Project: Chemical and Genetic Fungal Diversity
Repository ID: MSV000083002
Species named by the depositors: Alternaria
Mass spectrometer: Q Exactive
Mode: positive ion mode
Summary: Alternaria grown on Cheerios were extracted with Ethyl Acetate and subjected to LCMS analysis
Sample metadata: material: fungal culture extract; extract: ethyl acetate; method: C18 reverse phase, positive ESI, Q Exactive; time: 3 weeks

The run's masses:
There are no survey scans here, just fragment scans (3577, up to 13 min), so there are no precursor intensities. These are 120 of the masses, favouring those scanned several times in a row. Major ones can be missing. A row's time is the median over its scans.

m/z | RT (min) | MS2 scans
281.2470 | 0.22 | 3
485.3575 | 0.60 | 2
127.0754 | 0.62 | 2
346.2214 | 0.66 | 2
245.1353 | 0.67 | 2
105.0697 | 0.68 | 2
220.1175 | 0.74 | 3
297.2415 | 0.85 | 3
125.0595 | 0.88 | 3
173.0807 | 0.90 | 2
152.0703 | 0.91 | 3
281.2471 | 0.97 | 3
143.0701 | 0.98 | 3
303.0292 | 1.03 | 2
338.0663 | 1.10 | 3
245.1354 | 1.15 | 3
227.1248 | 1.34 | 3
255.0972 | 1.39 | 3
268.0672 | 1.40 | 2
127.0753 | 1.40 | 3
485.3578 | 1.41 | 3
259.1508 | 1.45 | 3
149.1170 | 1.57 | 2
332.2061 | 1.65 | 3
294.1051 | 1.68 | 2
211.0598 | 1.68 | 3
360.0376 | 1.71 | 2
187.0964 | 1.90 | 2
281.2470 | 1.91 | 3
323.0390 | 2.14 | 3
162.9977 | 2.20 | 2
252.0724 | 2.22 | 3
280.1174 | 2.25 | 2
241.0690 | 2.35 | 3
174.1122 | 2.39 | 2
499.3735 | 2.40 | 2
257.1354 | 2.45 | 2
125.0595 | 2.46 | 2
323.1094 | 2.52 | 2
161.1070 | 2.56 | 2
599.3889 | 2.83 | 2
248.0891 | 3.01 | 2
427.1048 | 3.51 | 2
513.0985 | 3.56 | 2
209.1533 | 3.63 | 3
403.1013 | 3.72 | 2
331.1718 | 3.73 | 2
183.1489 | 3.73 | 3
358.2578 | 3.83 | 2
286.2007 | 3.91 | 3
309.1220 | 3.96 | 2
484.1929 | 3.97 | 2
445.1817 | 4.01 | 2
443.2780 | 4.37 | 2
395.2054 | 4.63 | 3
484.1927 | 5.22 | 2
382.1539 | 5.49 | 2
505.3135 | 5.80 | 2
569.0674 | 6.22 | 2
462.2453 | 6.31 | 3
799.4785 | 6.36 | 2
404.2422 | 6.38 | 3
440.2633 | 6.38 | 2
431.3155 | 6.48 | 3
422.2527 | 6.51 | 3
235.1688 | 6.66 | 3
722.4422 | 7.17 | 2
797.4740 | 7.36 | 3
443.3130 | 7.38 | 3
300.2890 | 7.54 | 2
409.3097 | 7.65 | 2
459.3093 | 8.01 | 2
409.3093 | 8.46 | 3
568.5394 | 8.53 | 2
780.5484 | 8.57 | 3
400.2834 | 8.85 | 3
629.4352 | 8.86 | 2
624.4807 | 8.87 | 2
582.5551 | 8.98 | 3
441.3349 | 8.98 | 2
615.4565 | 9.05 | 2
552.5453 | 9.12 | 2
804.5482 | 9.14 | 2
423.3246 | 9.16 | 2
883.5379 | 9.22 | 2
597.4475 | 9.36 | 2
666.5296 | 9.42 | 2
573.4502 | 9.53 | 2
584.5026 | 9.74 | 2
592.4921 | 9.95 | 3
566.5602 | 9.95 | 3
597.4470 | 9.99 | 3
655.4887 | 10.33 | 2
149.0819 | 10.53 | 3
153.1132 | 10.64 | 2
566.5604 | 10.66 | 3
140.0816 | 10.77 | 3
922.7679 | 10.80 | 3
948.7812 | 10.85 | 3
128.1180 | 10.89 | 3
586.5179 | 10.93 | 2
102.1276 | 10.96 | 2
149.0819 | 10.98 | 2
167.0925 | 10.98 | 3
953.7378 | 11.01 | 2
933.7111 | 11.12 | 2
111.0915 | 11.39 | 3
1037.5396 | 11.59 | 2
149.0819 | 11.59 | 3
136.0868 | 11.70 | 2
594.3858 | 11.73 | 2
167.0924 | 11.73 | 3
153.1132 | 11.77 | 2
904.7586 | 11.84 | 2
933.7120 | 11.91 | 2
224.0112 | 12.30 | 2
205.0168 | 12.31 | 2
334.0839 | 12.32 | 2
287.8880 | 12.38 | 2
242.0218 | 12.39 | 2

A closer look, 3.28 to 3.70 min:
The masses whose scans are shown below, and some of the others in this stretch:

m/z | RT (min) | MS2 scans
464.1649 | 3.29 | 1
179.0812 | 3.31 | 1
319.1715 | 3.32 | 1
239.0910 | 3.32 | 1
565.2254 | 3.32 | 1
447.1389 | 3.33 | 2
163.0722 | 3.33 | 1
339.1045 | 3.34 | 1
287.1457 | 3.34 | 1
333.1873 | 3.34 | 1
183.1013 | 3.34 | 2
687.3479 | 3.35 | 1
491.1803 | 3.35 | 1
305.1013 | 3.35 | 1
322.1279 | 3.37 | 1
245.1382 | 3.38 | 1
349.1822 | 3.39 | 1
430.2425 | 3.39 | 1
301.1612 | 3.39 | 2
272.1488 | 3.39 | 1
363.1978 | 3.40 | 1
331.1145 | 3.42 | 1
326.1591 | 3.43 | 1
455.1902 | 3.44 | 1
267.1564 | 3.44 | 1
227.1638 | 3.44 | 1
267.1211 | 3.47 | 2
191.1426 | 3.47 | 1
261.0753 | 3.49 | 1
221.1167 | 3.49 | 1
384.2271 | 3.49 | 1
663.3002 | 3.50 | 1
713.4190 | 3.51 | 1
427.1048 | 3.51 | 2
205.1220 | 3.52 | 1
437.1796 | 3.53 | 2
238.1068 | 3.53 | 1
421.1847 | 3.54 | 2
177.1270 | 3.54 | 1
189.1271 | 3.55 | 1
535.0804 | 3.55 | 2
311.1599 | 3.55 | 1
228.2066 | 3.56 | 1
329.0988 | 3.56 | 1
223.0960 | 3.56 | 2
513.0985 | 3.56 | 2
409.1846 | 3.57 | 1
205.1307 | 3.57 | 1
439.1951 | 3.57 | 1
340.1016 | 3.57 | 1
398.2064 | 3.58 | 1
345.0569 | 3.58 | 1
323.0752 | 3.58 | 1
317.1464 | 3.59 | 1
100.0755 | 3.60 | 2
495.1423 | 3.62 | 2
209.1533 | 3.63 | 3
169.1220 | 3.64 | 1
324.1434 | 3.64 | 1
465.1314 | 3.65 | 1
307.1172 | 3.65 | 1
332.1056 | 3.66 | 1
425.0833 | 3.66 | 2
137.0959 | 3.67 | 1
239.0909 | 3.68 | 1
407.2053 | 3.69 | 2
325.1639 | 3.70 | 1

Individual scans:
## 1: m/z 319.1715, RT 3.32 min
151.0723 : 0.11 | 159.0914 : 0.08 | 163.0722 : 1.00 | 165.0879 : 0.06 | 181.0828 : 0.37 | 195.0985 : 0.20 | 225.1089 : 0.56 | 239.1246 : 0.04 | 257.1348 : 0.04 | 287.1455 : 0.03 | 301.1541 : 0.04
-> [M+H]+ of C11H22N6O5; a weak lead is COCN(CO)c1nc(NCO)nc(N(COC)COC)n1 or something close to it. Confidence 0.52.
Possible structures for C11H22N6O5 [M+H]+ (probability): COCN(CO)c1nc(NCO)nc(N(COC)COC)n1 (30%) | COCNc1nc(N(CO)COC)nc(N(CO)COC)n1 (24%) | none of these (46%)
Fragment ions: 163.0722 = C6H7N6+ | 165.0879 = C6H9N6+ | 225.1089 = C8H13N6O2+ | 239.1246 = C9H15N6O2+

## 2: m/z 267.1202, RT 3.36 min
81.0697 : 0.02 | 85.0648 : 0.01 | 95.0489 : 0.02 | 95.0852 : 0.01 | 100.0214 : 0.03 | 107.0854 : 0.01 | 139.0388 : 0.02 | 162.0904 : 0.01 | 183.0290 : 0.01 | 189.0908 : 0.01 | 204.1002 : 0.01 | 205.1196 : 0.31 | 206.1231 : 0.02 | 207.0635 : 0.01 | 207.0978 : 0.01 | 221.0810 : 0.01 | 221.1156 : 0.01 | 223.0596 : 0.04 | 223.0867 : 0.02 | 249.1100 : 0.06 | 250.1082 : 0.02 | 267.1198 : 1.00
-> Best ion formula, uncertain: C12H20NaO5+. This ion alone may not settle the call. Confidence 0.68.
Fragment ions: 81.0697 = C6H9+ | 85.0648 = C5H9O+ | 95.0489 = C6H7O+ | 95.0852 = C7H11+ | 107.0854 = C8H11+ | 139.0388 = C7H7O3+ | 189.0908 = C12H13O2+ | 205.1196 = C11H18NaO2+ | 207.0978 = C10H16NaO3+ | 249.1100 = C12H18NaO4+ | 267.1198 = C12H20NaO5+ (precursor)

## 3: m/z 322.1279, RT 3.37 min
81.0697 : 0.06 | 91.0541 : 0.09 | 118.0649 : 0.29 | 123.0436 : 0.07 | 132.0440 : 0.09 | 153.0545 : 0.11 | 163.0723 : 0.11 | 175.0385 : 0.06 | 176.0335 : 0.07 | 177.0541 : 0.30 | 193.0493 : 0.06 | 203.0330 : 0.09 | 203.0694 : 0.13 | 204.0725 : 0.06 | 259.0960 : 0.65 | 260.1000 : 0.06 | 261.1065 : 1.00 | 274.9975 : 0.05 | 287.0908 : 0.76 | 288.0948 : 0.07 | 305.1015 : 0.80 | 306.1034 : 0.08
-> Best ion formula, uncertain: C16H20NO6+. Confidence 0.71.
Fragment ions: 81.0697 = C6H9+ | 91.0541 = C7H7+ | 123.0436 = C7H7O2+ | 153.0545 = C8H9O3+ | 175.0385 = C10H7O3+ | 176.0335 = C9H6NO3+ | 177.0541 = C10H9O3+ | 193.0493 = C10H9O4+ | 203.0330 = C11H7O4+ | 203.0694 = C12H11O3+ | 259.0960 = C15H15O4+ | 287.0908 = C16H15O5+ | 305.1015 = C16H17O6+

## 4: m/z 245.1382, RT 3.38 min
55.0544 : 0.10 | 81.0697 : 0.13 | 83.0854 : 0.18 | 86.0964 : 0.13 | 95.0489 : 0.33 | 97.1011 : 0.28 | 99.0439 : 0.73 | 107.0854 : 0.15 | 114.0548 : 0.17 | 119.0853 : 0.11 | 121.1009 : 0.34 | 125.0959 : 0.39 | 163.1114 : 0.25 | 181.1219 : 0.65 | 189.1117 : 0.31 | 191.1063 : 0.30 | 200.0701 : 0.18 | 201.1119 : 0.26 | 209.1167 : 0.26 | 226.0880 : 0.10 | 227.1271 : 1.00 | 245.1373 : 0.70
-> Best formula C12H20O5 as [M+H]+; not identified further.
Fragment ions: 55.0544 = C4H7+ | 81.0697 = C6H9+ | 83.0854 = C6H11+ | 95.0489 = C6H7O+ | 97.1011 = C7H13+ | 99.0439 = C5H7O2+ | 107.0854 = C8H11+ | 119.0853 = C9H11+ | 121.1009 = C9H13+ | 125.0959 = C8H13O+ | 163.1114 = C11H15O+ | 181.1219 = C11H17O2+ | 189.1117 = C9H17O4+ | 191.1063 = C12H15O2+ | 201.1119 = C10H17O4+ | 209.1167 = C12H17O3+ | 227.1271 = C12H19O4+ | 245.1373 = C12H21O5+ (precursor)

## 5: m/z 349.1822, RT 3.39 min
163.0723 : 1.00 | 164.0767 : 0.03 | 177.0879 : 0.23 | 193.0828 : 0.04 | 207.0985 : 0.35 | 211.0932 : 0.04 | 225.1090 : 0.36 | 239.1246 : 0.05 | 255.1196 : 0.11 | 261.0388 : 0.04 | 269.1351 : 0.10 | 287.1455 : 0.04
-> [M+H]+ of C12H24N6O6; a weak lead is COCN(CO)c1nc(N(CO)CO)nc(N(COC)COC)n1 or something close to it. Confidence 0.52. Likely class: Organonitrogen compounds.
Fragment ions: 163.0723 = C6H7N6+ | 177.0879 = C7H9N6+ | 239.1246 = C9H15N6O2+ | 255.1196 = C9H15N6O3+ | 269.1351 = C10H17N6O3+ | 287.1455 = C10H19N6O4+

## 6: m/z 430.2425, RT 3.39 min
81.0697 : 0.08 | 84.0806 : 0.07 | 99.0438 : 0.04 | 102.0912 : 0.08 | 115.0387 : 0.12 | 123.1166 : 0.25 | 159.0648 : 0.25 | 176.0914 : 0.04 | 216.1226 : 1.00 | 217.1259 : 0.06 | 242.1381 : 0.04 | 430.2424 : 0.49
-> Ion formula C21H36NO8+; adduct and structure open. Confidence 0.99. Likely class: Carboxylic acids and derivatives.
Fragment ions: 81.0697 = C6H9+ | 84.0806 = C5H10N+ | 99.0438 = C5H7O2+ | 102.0912 = C5H12NO+ | 115.0387 = C5H7O3+ | 123.1166 = C9H15+ | 159.0648 = C7H11O4+ | 176.0914 = C7H14NO4+ | 216.1226 = C10H18NO4+ | 242.1381 = C12H20NO4+ | 430.2424 = C21H36NO8+ (precursor)

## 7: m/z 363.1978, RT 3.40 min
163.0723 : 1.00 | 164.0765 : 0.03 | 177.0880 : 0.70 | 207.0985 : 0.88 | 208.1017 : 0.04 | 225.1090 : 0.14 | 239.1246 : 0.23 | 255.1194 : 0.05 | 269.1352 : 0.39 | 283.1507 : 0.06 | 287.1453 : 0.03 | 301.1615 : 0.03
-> Likely formula C13H26N6O6 ([M+H]+, ion C13H27N6O6+). Confidence 0.94. Likely class: Organonitrogen compounds.
Possible structures for C13H26N6O6 [M+H]+ (probability): COCN(CO)c1nc(N(CO)COC)nc(N(COC)COC)n1 (46%) | COCN(COC)c1nc(N(CO)CO)nc(N(COC)COC)n1 (23%) | none of these (31%)
Fragment ions: 163.0723 = C6H7N6+ | 177.0880 = C7H9N6+ | 269.1352 = C10H17N6O3+ | 283.1507 = C11H19N6O3+

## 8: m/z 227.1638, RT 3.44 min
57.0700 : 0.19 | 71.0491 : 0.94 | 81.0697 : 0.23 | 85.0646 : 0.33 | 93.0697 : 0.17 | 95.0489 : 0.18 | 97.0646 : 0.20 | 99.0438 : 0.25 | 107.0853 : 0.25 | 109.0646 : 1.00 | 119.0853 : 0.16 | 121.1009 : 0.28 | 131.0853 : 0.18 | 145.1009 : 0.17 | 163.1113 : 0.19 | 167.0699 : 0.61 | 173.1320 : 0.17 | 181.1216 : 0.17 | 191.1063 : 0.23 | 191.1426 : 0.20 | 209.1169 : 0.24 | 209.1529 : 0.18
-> Likely formula C13H22O3 ([M+H]+, ion C13H23O3+). Confidence 0.94.
Fragment ions: 57.0700 = C4H9+ | 71.0491 = C4H7O+ | 81.0697 = C6H9+ | 85.0646 = C5H9O+ | 93.0697 = C7H9+ | 95.0489 = C6H7O+ | 97.0646 = C6H9O+ | 99.0438 = C5H7O2+ | 107.0853 = C8H11+ | 109.0646 = C7H9O+ | 119.0853 = C9H11+ | 121.1009 = C9H13+ | 131.0853 = C10H11+ | 145.1009 = C11H13+ | 163.1113 = C11H15O+ | 173.1320 = C13H17+ | 181.1216 = C11H17O2+ | 191.1426 = C13H19O+ | 209.1529 = C13H21O2+

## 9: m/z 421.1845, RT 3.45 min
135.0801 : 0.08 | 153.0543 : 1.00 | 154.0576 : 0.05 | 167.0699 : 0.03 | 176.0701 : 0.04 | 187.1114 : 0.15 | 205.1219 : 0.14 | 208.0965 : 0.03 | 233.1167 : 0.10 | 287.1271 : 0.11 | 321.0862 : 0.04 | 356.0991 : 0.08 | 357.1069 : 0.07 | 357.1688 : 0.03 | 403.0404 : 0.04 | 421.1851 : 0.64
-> Likely formula C22H28O8 ([M+H]+, ion C22H29O8+). Confidence 0.95.
Possible structures for C22H28O8 [M+H]+ (probability): Emerone A, Cc1oc(=O)c2c(c1C)OC1(C)C(O)C(=O)C3(O)C(C)(C)C(=O)CC3(O)C(C)C1C2 (7%) | Aspertetranone C, Cc1oc(=O)c2c(c1C)OC1(C)C(C2)C(C)C2(O)CC(=O)C(C)(C)C(=O)C2(O)C1O (7%) | none of these (86%)
Fragment ions: 135.0801 = C9H11O+ | 153.0543 = C8H9O3+ | 187.1114 = C13H15O+ | 205.1219 = C13H17O2+ | 233.1167 = C14H17O3+ | 287.1271 = C17H19O4+ | 421.1851 = C22H29O8+ (precursor)

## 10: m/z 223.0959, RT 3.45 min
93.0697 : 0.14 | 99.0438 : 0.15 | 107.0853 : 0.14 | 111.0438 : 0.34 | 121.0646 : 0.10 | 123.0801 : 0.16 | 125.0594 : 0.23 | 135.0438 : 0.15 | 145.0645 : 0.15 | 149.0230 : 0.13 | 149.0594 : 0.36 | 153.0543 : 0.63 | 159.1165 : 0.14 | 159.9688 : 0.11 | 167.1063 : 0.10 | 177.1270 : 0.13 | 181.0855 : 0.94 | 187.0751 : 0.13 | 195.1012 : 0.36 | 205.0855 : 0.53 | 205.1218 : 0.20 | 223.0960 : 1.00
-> Ion formula C12H15O4+; adduct and structure open. Confidence 1.00.
Fragment ions: 93.0697 = C7H9+ | 99.0438 = C5H7O2+ | 107.0853 = C8H11+ | 111.0438 = C6H7O2+ | 121.0646 = C8H9O+ | 123.0801 = C8H11O+ | 125.0594 = C7H9O2+ | 135.0438 = C8H7O2+ | 145.0645 = C10H9O+ | 149.0230 = C8H5O3+ | 149.0594 = C9H9O2+ | 153.0543 = C8H9O3+ | 167.1063 = C10H15O2+ | 181.0855 = C10H13O3+ | 187.0751 = C12H11O2+ | 195.1012 = C11H15O3+ | 205.0855 = C12H13O3+ | 223.0960 = C12H15O4+ (precursor)

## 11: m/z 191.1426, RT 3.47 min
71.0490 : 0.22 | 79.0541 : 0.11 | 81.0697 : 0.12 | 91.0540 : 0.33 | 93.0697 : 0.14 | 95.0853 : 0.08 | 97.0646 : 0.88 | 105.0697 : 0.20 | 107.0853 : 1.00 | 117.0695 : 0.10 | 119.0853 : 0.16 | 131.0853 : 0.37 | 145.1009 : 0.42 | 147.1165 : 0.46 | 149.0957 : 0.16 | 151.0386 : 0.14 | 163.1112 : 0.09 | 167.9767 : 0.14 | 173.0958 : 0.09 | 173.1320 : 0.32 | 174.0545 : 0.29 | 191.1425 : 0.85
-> Appears at about the same time as scan 8, and the two masses fit one molecule, C13H22O3, as [M+H]+ there and [M+H-2H2O]+ here. The ion is then C13H19O+.
Fragment ions: 71.0490 = C4H7O+ | 79.0541 = C6H7+ | 81.0697 = C6H9+ | 91.0540 = C7H7+ | 93.0697 = C7H9+ | 95.0853 = C7H11+ | 97.0646 = C6H9O+ | 105.0697 = C8H9+ | 107.0853 = C8H11+ | 117.0695 = C9H9+ | 119.0853 = C9H11+ | 131.0853 = C10H11+ | 145.1009 = C11H13+ | 147.1165 = C11H15+ | 149.0957 = C10H13O+ | 163.1112 = C11H15O+ | 173.1320 = C13H17+ | 191.1425 = C13H19O+ (precursor)

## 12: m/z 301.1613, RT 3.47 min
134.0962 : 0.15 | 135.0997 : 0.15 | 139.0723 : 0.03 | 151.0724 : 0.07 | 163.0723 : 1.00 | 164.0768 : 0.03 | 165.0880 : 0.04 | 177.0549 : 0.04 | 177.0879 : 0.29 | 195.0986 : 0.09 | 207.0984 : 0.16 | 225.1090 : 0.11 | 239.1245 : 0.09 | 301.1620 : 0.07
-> Comes out with scan 1, and the two masses fit one molecule, C11H22N6O5, as [M+H]+ there and [M+H-H2O]+ here. So this ion is probably C11H21N6O4+.
Possible structures (probability): COCNc1nc(N(CO)COC)nc(N(CO)COC)n1 as [M+H-H2O]+ (18%) | COCNc1nc(NC(C)=O)nc(N(COC)COC)n1 as [M+H]+ (7%) | COCN(CO)c1nc(NCO)nc(N(COC)COC)n1 as [M+H-H2O]+ (6%) | COCNc1nc(N(C)COC)nc(N(C=O)COC)n1 as [M+H]+ (4%) | none of these (65%)
Fragment ions: 163.0723 = C6H7N6+ | 165.0880 = C6H9N6+ | 195.0986 = C7H11N6O+ | 207.0984 = C8H11N6O+ | 225.1090 = C8H13N6O2+ | 239.1245 = C9H15N6O2+ | 301.1620 = C11H21N6O4+ (precursor)

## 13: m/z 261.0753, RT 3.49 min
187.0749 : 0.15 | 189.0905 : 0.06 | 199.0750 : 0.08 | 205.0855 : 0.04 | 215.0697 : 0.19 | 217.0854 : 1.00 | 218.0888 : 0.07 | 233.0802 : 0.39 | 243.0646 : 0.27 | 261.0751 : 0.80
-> Ion formula C14H13O5+; adduct and structure open. Confidence 1.00.
Fragment ions: 187.0749 = C12H11O2+ | 189.0905 = C12H13O2+ | 199.0750 = C13H11O2+ | 215.0697 = C13H11O3+ | 217.0854 = C13H13O3+ | 233.0802 = C13H13O4+ | 243.0646 = C14H11O4+ | 261.0751 = C14H13O5+ (precursor)

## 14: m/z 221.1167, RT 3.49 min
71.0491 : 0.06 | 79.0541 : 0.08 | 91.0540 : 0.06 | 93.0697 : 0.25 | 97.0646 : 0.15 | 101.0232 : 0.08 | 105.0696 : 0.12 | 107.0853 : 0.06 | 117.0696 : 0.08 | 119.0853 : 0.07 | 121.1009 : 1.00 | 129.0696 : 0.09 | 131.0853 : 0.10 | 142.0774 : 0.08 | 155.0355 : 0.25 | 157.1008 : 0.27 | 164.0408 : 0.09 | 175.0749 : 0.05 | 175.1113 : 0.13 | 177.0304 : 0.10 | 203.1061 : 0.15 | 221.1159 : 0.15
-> Ion formula C13H17O3+; adduct and structure open. Confidence 1.00.
Fragment ions: 71.0491 = C4H7O+ | 79.0541 = C6H7+ | 91.0540 = C7H7+ | 93.0697 = C7H9+ | 97.0646 = C6H9O+ | 101.0232 = C4H5O3+ | 105.0696 = C8H9+ | 107.0853 = C8H11+ | 117.0696 = C9H9+ | 119.0853 = C9H11+ | 121.1009 = C9H13+ | 129.0696 = C10H9+ | 131.0853 = C10H11+ | 157.1008 = C12H13+ | 175.0749 = C11H11O2+ | 175.1113 = C12H15O+ | 203.1061 = C13H15O2+ | 221.1159 = C13H17O3+ (precursor)

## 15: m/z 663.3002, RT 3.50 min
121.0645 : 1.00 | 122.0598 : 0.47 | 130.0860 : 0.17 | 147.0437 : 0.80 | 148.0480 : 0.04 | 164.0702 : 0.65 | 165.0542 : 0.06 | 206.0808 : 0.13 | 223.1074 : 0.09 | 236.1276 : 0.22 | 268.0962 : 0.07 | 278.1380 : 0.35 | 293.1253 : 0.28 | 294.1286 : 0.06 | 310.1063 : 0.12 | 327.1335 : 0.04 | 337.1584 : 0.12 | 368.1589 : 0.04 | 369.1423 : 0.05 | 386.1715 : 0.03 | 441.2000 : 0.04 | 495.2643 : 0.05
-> Low-mass fragments fit 130.0860 C6H12NO2+, 122.0598 C7H8NO+, 121.0645 C8H9O+.

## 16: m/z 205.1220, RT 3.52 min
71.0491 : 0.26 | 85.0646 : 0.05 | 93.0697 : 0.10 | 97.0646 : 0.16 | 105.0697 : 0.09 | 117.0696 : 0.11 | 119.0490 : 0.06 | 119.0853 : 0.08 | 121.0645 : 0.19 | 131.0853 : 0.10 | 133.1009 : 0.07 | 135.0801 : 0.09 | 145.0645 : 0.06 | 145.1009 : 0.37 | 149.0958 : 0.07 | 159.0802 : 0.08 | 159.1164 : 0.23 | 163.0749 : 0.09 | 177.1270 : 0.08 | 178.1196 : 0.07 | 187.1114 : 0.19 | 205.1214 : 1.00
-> Ion formula C13H17O2+; adduct and structure open. Confidence 1.00.
Fragment ions: 71.0491 = C4H7O+ | 85.0646 = C5H9O+ | 93.0697 = C7H9+ | 97.0646 = C6H9O+ | 105.0697 = C8H9+ | 117.0696 = C9H9+ | 119.0490 = C8H7O+ | 119.0853 = C9H11+ | 121.0645 = C8H9O+ | 131.0853 = C10H11+ | 133.1009 = C10H13+ | 135.0801 = C9H11O+ | 145.0645 = C10H9O+ | 145.1009 = C11H13+ | 149.0958 = C10H13O+ | 159.0802 = C11H11O+ | 159.1164 = C12H15+ | 163.0749 = C10H11O2+ | 177.1270 = C12H17O+ | 187.1114 = C13H15O+ | 205.1214 = C13H17O2+ (precursor)

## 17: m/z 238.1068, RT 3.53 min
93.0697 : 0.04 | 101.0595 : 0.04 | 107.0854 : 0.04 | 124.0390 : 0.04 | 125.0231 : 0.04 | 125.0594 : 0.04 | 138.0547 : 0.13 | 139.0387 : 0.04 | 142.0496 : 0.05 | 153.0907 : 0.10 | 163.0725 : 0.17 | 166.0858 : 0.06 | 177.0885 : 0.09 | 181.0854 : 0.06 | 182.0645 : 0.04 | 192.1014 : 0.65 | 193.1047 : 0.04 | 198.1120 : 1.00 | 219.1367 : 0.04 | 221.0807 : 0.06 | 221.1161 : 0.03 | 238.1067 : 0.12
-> Likely formula C12H15NO4 ([M+H]+, ion C12H16NO4+). Confidence 0.76.
Fragment ions: 138.0547 = C7H8NO2+ | 139.0387 = C7H7O3+ | 142.0496 = C6H8NO3+ | 153.0907 = C9H13O2+ | 166.0858 = C9H12NO2+ | 181.0854 = C10H13O3+ | 192.1014 = C11H14NO2+ | 221.0807 = C12H13O4+ | 238.1067 = C12H16NO4+ (precursor)

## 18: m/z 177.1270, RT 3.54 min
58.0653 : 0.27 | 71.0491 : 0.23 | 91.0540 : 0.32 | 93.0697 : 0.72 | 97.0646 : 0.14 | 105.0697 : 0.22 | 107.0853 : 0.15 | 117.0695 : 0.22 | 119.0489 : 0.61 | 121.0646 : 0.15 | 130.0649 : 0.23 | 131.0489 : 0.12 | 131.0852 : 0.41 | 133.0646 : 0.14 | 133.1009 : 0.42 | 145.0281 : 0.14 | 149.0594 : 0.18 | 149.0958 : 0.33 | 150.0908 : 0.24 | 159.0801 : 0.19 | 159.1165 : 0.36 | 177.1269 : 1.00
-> Ion formula C12H17O+; adduct and structure open. Confidence 1.00.
Fragment ions: 71.0491 = C4H7O+ | 91.0540 = C7H7+ | 93.0697 = C7H9+ | 97.0646 = C6H9O+ | 105.0697 = C8H9+ | 107.0853 = C8H11+ | 117.0695 = C9H9+ | 119.0489 = C8H7O+ | 121.0646 = C8H9O+ | 131.0852 = C10H11+ | 133.0646 = C9H9O+ | 133.1009 = C10H13+ | 149.0958 = C10H13O+ | 159.1165 = C12H15+ | 177.1269 = C12H17O+ (precursor)

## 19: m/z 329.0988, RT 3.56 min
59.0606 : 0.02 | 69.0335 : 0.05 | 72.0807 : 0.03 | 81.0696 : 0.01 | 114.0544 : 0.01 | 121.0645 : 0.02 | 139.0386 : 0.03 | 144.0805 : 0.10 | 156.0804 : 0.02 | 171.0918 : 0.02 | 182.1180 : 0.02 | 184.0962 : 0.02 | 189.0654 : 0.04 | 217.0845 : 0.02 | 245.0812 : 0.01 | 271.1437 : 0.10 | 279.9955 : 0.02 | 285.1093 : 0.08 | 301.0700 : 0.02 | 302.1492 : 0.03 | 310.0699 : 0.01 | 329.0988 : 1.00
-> Ion formula C16H18NaO6+; adduct and structure open. This ion alone may not settle the call.

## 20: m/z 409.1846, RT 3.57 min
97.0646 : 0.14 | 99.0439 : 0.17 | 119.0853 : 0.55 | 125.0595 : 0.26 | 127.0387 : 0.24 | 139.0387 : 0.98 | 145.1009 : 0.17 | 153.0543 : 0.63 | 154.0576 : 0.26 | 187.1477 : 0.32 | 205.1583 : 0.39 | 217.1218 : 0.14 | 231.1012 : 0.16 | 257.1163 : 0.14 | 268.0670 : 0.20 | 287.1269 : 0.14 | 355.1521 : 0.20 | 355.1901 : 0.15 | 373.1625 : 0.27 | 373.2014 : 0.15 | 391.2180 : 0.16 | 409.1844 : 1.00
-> Best ion formula, uncertain: C21H29O8+. Confidence 0.81.
Fragment ions: 97.0646 = C6H9O+ | 99.0439 = C5H7O2+ | 119.0853 = C9H11+ | 125.0595 = C7H9O2+ | 127.0387 = C6H7O3+ | 139.0387 = C7H7O3+ | 145.1009 = C11H13+ | 153.0543 = C8H9O3+ | 187.1477 = C14H19+ | 205.1583 = C14H21O+ | 217.1218 = C14H17O2+ | 231.1012 = C14H15O3+ | 257.1163 = C16H17O3+ | 287.1269 = C17H19O4+ | 355.1521 = C21H23O5+ | 373.1625 = C21H25O6+ | 409.1844 = C21H29O8+ (precursor)

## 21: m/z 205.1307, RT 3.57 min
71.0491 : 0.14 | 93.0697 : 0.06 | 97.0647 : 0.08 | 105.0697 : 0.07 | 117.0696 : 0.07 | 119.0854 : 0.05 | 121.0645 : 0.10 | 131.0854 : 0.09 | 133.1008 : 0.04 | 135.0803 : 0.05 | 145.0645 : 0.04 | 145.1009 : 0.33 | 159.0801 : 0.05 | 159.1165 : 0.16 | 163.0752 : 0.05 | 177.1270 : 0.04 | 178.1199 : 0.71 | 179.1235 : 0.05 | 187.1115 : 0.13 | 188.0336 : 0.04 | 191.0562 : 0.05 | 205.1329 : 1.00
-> Losses from the precursor: HCN to 178.1199. Low-mass fragments fit 97.0647 C6H9O+, 93.0697 C7H9+, 71.0491 C4H7O+.

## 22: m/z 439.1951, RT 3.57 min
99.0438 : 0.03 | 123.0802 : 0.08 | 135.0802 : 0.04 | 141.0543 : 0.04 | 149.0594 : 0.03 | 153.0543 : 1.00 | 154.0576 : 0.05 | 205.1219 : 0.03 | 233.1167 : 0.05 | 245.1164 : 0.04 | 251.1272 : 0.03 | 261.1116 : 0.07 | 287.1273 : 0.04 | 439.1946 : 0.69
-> Likely formula C22H30O9 ([M+H]+, ion C22H31O9+). Confidence 0.85.
Fragment ions: 123.0802 = C8H11O+ | 135.0802 = C9H11O+ | 141.0543 = C7H9O3+ | 153.0543 = C8H9O3+ | 233.1167 = C14H17O3+ | 261.1116 = C15H17O4+ | 439.1946 = C22H31O9+ (precursor)

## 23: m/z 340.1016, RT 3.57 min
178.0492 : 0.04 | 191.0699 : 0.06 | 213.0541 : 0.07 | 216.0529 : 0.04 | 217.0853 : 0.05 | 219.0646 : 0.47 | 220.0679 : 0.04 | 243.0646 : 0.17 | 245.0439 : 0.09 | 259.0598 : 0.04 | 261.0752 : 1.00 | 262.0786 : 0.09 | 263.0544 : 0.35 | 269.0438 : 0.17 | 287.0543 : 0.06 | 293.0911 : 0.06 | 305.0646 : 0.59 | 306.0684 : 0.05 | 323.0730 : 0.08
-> Ion formula C15H18NO8+; adduct and structure open. Confidence 1.00.
Fragment ions: 178.0492 = C9H8NO3+ | 191.0699 = C11H11O3+ | 213.0541 = C13H9O3+ | 217.0853 = C13H13O3+ | 219.0646 = C12H11O4+ | 243.0646 = C14H11O4+ | 245.0439 = C13H9O5+ | 261.0752 = C14H13O5+ | 263.0544 = C13H11O6+ | 269.0438 = C15H9O5+ | 287.0543 = C15H11O6+ | 305.0646 = C15H13O7+

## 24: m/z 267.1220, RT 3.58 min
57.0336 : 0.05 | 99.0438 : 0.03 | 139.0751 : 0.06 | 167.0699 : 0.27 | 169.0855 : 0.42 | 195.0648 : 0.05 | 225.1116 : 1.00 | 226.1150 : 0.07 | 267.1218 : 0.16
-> Ion formula C14H19O5+; adduct and structure open. Confidence 1.00.
Fragment ions: 57.0336 = C3H5O+ | 139.0751 = C8H11O2+ | 167.0699 = C9H11O3+ | 169.0855 = C9H13O3+ | 195.0648 = C10H11O4+ | 225.1116 = C12H17O4+ | 267.1218 = C14H19O5+ (precursor)

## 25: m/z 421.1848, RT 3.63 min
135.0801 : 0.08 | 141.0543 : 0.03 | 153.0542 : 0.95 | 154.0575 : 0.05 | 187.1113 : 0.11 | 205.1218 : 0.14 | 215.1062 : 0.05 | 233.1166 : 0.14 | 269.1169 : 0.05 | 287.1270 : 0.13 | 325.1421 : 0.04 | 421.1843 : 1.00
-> Likely formula C22H28O8 ([M+H]+, ion C22H29O8+). Confidence 0.98.
Possible structures for C22H28O8 [M+H]+ (probability): Emerone A, Cc1oc(=O)c2c(c1C)OC1(C)C(O)C(=O)C3(O)C(C)(C)C(=O)CC3(O)C(C)C1C2 (7%) | Aspertetranone C, Cc1oc(=O)c2c(c1C)OC1(C)C(C2)C(C)C2(O)CC(=O)C(C)(C)C(=O)C2(O)C1O (7%) | none of these (86%)
Fragment ions: 135.0801 = C9H11O+ | 153.0542 = C8H9O3+ | 187.1113 = C13H15O+ | 205.1218 = C13H17O2+ | 215.1062 = C14H15O2+ | 233.1166 = C14H17O3+ | 269.1169 = C17H17O3+ | 287.1270 = C17H19O4+ | 325.1421 = C20H21O4+ | 421.1843 = C22H29O8+ (precursor)

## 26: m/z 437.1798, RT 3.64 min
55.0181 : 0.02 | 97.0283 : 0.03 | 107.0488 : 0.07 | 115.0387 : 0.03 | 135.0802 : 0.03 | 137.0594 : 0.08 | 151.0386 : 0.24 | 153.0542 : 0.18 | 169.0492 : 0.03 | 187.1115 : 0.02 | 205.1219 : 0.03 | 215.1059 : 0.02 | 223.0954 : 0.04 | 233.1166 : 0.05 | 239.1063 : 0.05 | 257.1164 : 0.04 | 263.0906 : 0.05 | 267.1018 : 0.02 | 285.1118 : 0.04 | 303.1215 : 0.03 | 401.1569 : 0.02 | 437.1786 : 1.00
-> Likely formula C22H28O9 ([M+H]+, ion C22H29O9+). Confidence 0.91.
Fragment ions: 55.0181 = C3H3O+ | 97.0283 = C5H5O2+ | 107.0488 = C7H7O+ | 115.0387 = C5H7O3+ | 135.0802 = C9H11O+ | 137.0594 = C8H9O2+ | 151.0386 = C8H7O3+ | 153.0542 = C8H9O3+ | 169.0492 = C8H9O4+ | 187.1115 = C13H15O+ | 205.1219 = C13H17O2+ | 215.1059 = C14H15O2+ | 223.0954 = C12H15O4+ | 233.1166 = C14H17O3+ | 239.1063 = C16H15O2+ | 257.1164 = C16H17O3+ | 263.0906 = C14H15O5+ | 285.1118 = C17H17O4+ | 303.1215 = C17H19O5+ | 437.1786 = C22H29O9+ (precursor)

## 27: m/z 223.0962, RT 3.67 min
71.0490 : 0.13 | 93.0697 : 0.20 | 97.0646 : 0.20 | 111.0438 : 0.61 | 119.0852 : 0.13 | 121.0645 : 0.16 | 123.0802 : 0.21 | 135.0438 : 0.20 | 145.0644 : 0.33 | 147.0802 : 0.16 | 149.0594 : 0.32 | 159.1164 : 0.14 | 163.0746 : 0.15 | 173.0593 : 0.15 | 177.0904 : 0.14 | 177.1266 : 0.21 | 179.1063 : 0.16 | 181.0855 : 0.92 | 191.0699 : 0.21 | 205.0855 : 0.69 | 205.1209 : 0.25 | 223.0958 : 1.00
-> Ion formula C12H15O4+; adduct and structure open. Confidence 1.00.
Fragment ions: 71.0490 = C4H7O+ | 93.0697 = C7H9+ | 97.0646 = C6H9O+ | 111.0438 = C6H7O2+ | 119.0852 = C9H11+ | 121.0645 = C8H9O+ | 123.0802 = C8H11O+ | 135.0438 = C8H7O2+ | 145.0644 = C10H9O+ | 147.0802 = C10H11O+ | 149.0594 = C9H9O2+ | 163.0746 = C10H11O2+ | 173.0593 = C11H9O2+ | 177.0904 = C11H13O2+ | 179.1063 = C11H15O2+ | 181.0855 = C10H13O3+ | 191.0699 = C11H11O3+ | 205.0855 = C12H13O3+ | 223.0958 = C12H15O4+ (precursor)

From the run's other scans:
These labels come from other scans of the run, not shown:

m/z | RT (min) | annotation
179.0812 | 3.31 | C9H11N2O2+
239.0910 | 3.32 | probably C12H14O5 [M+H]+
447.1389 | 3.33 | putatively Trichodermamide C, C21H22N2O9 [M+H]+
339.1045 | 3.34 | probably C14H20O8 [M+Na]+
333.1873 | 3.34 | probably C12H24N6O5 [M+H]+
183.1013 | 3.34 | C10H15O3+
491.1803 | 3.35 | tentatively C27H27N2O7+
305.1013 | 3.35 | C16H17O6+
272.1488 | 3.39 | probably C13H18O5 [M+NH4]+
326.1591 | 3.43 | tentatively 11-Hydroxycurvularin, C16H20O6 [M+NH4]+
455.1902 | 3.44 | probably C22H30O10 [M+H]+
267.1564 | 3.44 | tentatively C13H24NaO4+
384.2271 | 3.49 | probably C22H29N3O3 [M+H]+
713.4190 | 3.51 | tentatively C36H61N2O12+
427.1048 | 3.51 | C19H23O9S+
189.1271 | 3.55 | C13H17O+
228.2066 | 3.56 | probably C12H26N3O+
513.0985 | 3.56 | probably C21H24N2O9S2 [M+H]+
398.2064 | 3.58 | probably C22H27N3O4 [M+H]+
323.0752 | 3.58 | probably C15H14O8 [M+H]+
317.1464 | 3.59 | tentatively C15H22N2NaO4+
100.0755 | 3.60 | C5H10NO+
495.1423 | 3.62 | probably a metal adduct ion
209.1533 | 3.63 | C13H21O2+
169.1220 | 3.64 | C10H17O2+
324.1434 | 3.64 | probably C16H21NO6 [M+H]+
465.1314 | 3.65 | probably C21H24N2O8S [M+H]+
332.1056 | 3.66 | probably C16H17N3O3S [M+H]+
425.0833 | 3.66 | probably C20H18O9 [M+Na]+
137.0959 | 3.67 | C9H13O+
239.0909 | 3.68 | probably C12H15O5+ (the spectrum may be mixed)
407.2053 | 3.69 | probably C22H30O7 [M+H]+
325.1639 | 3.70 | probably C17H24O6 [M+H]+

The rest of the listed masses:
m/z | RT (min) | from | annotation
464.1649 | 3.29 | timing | probably [M+NH4]+ of the molecule that gives 447.1389 (putatively Trichodermamide C)
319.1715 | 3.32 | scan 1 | tentatively COCN(CO)c1nc(NCO)nc(N(COC)COC)n1 or an isomer, C11H22N6O5 [M+H]+, usually a lab contaminant
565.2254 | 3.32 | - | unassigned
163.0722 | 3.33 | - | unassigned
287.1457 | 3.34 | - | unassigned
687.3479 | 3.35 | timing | probably [2M+Na]+ of the molecule that gives 333.1873 (C12H24N6O5)
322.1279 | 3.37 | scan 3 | tentatively C16H20NO6+
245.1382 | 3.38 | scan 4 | probably C12H20O5 [M+H]+
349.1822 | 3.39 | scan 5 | tentatively COCN(CO)c1nc(N(CO)CO)nc(N(COC)COC)n1 or an isomer, C12H24N6O6 [M+H]+, usually a lab contaminant
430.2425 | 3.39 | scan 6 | C21H36NO8+
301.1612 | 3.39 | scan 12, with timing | probably [M+H-H2O]+ of the molecule that gives 319.1715 (tentatively COCN(CO)c1nc(NCO)nc(N(COC)COC)n1 or an isomer), usually a lab contaminant
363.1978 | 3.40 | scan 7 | probably C13H26N6O6 [M+H]+
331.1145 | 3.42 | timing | probably [M+Na]+ of the molecule that gives 326.1591 (tentatively 11-Hydroxycurvularin)
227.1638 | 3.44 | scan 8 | probably C13H22O3 [M+H]+
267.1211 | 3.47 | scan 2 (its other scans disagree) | tentatively C12H20NaO5+
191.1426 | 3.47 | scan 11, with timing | probably [M+H-2H2O]+ of the molecule that gives 227.1638 (C13H22O3)
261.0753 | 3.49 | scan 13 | C14H13O5+
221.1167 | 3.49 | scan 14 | C13H17O3+
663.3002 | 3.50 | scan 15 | unassigned
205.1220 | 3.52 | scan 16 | C13H17O2+
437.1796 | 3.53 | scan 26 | probably C22H28O9 [M+H]+
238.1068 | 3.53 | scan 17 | probably C12H15NO4 [M+H]+
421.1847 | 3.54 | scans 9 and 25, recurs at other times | probably C22H28O8 [M+H]+ (perhaps background, or a peak's tail)
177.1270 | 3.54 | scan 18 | C12H17O+
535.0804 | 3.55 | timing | probably [M+Na]+ of the molecule that gives 513.0985 (C21H24N2O9S2)
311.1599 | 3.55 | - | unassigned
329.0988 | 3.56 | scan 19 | probably C16H18NaO6+
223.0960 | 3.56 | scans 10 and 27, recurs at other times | C12H15O4+ (perhaps background, or a peak's tail)
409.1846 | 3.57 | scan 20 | tentatively C21H29O8+
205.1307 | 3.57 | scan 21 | unassigned
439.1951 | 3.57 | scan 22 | probably C22H30O9 [M+H]+
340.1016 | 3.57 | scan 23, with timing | probably [M+NH4]+ of the molecule that gives 323.0752 (C15H14O8)
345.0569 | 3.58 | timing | probably [M+Na]+ of the molecule that gives 323.0752 (C15H14O8)
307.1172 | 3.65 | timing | probably [M+H-NH3]+ of the molecule that gives 324.1434 (C16H21NO6)

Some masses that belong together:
- At 3.32 min, 2 masses probably come from one molecule, tentatively COCN(CO)c1nc(NCO)nc(N(COC)COC)n1 or an isomer (C11H22N6O5), usually a lab contaminant: 319.1715 [M+H]+ and 301.1612 [M+H-H2O]+.
- At 3.33 min, 2 masses probably come from one molecule, putatively Trichodermamide C (C21H22N2O9): 447.1389 [M+H]+ and 464.1649 [M+NH4]+.
- At 3.34 min, 2 masses probably come from one molecule, C12H24N6O5: 333.1873 [M+H]+ and 687.3479 [2M+Na]+.
- At 3.43 min, 2 masses probably come from one molecule, tentatively 11-Hydroxycurvularin (C16H20O6): 326.1591 [M+NH4]+ and 331.1145 [M+Na]+.
- At 3.44 min, 2 masses probably come from one molecule, C13H22O3: 227.1638 [M+H]+ and 191.1426 [M+H-2H2O]+.
- At 3.56 min, 2 masses probably come from one molecule, C21H24N2O9S2: 513.0985 [M+H]+ and 535.0804 [M+Na]+.
- At 3.58 min, 3 masses probably come from one molecule, C15H14O8: 323.0752 [M+H]+, 345.0569 [M+Na]+ and 340.1016 [M+NH4]+.
- At 3.64 min, 2 masses probably come from one molecule, C16H21NO6: 324.1434 [M+H]+ and 307.1172 [M+H-NH3]+.